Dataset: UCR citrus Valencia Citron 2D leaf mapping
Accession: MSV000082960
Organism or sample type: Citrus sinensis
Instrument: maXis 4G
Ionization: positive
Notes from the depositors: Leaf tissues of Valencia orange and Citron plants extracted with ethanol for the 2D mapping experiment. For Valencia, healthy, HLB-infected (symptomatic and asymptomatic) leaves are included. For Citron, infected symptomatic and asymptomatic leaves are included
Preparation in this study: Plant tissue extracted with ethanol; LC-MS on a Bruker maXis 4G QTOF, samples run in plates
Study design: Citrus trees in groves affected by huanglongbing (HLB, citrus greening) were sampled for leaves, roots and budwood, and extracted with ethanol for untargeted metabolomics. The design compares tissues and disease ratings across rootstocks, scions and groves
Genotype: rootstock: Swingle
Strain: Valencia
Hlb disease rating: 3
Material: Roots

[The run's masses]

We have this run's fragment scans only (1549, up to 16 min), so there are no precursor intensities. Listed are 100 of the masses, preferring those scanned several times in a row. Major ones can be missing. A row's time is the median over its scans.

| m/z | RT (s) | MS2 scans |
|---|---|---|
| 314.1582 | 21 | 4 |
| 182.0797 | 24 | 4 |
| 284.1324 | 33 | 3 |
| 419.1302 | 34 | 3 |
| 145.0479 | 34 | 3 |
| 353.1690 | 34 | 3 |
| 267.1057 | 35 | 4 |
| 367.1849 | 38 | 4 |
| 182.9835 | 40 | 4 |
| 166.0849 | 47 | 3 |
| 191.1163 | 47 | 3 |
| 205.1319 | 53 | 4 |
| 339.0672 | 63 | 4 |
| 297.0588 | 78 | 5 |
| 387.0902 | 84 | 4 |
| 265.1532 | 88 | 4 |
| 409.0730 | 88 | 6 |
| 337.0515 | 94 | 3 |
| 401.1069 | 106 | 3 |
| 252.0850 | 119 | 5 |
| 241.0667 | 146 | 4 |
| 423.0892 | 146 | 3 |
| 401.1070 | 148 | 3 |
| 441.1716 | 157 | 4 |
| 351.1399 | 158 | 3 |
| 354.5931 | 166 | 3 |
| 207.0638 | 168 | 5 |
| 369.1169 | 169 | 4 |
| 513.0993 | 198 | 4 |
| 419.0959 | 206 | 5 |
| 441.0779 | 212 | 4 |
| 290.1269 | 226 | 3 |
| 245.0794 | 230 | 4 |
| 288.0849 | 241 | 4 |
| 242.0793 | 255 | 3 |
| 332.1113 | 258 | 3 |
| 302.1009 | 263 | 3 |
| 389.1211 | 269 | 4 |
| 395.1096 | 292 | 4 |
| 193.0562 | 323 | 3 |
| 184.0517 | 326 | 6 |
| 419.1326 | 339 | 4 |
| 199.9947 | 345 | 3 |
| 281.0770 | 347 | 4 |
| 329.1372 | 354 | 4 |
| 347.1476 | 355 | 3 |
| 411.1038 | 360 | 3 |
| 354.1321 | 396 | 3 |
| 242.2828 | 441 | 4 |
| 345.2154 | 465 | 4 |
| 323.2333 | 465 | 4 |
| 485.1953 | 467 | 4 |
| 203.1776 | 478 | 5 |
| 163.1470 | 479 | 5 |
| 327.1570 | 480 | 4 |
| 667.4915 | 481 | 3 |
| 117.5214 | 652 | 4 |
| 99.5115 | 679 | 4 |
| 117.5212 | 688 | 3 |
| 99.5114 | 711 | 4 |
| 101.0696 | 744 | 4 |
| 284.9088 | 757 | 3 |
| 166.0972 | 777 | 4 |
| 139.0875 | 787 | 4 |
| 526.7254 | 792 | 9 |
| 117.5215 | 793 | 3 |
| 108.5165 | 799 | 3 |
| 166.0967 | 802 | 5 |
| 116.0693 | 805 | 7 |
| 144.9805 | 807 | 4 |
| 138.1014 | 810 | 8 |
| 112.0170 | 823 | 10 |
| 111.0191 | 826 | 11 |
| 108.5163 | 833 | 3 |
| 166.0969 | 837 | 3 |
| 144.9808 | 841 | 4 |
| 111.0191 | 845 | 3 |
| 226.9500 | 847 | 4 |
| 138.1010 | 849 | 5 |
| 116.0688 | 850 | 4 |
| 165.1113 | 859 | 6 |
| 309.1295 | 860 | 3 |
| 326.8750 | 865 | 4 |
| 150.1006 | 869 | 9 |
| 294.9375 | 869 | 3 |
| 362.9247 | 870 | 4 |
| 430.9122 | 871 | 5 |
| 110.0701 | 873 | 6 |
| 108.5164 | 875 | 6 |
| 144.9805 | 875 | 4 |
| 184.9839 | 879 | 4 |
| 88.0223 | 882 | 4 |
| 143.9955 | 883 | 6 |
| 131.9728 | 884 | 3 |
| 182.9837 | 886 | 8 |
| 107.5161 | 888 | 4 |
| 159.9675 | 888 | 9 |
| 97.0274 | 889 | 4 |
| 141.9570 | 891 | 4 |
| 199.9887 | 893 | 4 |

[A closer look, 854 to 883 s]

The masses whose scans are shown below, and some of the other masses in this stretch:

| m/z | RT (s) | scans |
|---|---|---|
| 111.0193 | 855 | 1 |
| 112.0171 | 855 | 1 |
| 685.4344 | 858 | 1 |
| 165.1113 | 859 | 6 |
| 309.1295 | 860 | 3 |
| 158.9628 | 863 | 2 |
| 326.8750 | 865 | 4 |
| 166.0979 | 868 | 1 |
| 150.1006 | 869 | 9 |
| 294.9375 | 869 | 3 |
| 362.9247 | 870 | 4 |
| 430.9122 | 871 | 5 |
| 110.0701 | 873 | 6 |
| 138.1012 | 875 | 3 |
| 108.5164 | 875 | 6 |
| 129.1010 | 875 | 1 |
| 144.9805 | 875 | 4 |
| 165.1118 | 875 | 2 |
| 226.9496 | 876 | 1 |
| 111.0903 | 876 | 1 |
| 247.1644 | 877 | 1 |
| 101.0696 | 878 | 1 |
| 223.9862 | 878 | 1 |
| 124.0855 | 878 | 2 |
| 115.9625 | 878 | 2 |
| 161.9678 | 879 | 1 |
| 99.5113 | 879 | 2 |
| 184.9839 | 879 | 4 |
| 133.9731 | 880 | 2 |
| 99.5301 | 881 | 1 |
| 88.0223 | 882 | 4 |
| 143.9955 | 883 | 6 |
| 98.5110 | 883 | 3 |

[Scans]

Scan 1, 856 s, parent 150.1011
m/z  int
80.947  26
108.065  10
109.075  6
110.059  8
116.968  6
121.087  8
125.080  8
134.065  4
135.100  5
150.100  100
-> By mass alone: 109.075 C6H9N2+, 108.065 C3H10NO3+.

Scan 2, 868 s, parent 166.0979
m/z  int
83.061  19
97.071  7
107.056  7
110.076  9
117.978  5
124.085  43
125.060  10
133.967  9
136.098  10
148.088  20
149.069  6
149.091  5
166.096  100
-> Ion formula probably C8H12N3O+.

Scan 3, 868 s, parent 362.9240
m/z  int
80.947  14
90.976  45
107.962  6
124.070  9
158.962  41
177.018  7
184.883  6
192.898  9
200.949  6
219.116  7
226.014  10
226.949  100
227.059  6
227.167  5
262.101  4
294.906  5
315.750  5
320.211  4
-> Reads as salt cluster ion.

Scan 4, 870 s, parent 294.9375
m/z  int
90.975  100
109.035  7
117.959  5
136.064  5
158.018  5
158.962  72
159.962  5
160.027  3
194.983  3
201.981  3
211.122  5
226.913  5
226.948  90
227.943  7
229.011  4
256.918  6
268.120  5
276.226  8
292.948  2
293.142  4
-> Reads as salt cluster ion.

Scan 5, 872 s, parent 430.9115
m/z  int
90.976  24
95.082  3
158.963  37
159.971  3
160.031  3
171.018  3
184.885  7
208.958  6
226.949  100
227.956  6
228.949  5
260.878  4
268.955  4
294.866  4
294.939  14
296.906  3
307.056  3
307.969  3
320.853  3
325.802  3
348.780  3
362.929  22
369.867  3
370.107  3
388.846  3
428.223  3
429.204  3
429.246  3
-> Reads as salt cluster ion.

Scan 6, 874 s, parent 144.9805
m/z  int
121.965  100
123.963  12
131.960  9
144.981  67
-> Reads as inorganic or metal-containing ion. This scan alone may not settle the call.

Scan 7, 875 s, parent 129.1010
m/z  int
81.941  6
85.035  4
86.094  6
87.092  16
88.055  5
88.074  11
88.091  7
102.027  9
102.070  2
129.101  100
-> Composition C6H13N2O+; not identified further. This scan alone may not settle the call.

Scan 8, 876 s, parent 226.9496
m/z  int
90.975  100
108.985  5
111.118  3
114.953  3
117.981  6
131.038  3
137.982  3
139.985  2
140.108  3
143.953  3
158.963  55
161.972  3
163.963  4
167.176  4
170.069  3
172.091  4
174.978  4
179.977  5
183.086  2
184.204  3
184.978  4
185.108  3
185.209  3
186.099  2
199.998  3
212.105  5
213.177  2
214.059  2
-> Reads as salt cluster ion. This scan alone may not settle the call.

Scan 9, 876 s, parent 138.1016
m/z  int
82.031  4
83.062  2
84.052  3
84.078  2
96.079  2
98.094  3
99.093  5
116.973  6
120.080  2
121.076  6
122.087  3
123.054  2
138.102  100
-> Ion formula probably C7H12N3+. This scan alone may not settle the call.

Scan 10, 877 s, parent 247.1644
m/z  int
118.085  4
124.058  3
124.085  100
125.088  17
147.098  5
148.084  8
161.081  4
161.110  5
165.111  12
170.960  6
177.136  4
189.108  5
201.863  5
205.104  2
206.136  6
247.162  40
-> Ion formula probably C12H19N6+. This scan alone may not settle the call.
Assigned peaks:
  124.085: C6H10N3+
  165.111: C8H13N4+ (C4H6N2 lost)
  247.162: precursor

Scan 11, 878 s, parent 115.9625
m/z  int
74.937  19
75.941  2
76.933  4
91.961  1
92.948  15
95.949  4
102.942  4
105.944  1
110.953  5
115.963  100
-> Reads as inorganic or metal-containing ion.

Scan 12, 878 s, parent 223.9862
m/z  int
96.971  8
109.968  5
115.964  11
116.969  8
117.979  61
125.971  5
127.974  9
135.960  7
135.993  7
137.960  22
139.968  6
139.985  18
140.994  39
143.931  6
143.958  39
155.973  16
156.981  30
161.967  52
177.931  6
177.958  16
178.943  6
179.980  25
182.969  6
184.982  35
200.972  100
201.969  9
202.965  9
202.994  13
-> Reads as inorganic or metal-containing ion.

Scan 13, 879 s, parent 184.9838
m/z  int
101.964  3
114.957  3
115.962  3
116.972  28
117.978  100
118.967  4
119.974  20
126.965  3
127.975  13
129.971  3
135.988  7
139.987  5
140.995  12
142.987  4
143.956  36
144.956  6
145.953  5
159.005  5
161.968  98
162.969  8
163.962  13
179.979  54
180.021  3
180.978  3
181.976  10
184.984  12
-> Reads as inorganic or metal-containing ion.

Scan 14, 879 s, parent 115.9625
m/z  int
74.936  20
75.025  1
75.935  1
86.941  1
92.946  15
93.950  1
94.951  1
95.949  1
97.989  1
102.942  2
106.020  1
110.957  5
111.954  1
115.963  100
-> Reads as inorganic or metal-containing ion. This scan alone may not settle the call.

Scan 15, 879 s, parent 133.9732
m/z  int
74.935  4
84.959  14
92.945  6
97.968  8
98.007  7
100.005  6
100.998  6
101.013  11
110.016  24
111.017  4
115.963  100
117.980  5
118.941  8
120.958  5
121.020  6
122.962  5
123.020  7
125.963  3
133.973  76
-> Reads as nickel adduct ion (NiC2H6NO2+).

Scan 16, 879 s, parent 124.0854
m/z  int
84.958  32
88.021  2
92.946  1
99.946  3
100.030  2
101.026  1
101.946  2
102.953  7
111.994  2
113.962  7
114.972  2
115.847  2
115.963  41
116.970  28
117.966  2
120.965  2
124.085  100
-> Reads as inorganic or metal-containing ion.

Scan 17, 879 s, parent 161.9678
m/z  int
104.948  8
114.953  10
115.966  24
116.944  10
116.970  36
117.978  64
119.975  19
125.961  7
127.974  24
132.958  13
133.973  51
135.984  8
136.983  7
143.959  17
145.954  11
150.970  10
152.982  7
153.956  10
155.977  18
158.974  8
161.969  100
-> Reads as inorganic or metal-containing ion.

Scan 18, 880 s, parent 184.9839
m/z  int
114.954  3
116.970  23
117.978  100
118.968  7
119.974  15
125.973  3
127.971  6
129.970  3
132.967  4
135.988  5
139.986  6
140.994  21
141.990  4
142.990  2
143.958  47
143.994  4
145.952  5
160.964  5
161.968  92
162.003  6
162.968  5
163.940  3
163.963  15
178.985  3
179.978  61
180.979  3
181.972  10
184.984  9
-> Reads as inorganic or metal-containing ion.

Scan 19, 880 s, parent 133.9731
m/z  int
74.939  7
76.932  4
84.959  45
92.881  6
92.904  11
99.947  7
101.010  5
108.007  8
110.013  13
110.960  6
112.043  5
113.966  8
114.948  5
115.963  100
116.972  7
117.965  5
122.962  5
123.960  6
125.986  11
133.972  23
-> Reads as inorganic or metal-containing ion. This scan alone may not settle the call.

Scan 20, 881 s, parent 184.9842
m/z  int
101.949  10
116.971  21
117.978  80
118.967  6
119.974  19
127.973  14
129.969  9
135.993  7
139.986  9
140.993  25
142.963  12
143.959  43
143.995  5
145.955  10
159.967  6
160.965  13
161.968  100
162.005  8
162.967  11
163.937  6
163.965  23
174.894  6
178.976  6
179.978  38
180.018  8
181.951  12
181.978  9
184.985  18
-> Reads as inorganic or metal-containing ion.

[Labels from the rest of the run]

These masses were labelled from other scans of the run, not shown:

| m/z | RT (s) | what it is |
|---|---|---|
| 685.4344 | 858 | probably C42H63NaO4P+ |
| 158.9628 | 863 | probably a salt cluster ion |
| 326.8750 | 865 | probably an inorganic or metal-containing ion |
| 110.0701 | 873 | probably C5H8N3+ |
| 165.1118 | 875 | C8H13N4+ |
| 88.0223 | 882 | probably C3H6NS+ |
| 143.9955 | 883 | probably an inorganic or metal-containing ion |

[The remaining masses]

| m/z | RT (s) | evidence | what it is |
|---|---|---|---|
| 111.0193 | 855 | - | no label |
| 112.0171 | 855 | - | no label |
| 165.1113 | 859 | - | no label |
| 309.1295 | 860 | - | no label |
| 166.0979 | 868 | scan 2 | tentatively C8H12N3O+ |
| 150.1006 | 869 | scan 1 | no label |
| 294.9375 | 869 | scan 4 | probably a salt cluster ion |
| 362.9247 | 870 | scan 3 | probably a salt cluster ion |
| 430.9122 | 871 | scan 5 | probably a salt cluster ion |
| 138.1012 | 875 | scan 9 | tentatively C7H12N3+ |
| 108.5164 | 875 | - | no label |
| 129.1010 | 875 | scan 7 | probably C6H13N2O+ |
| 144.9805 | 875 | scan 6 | probably an inorganic or metal-containing ion |
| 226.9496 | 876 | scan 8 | probably a salt cluster ion |
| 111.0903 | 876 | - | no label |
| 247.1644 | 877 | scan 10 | tentatively C12H19N6+ |
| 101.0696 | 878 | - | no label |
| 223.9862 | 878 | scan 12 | probably an inorganic or metal-containing ion |
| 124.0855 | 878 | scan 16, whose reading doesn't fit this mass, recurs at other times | no label (perhaps background, or a peak's tail) |
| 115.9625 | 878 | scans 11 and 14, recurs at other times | probably an inorganic or metal-containing ion (perhaps background, or a peak's tail) |
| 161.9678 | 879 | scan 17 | probably an inorganic or metal-containing ion |
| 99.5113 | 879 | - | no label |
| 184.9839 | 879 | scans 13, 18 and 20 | probably an inorganic or metal-containing ion |
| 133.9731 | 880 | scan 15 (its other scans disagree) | probably a nickel adduct ion |
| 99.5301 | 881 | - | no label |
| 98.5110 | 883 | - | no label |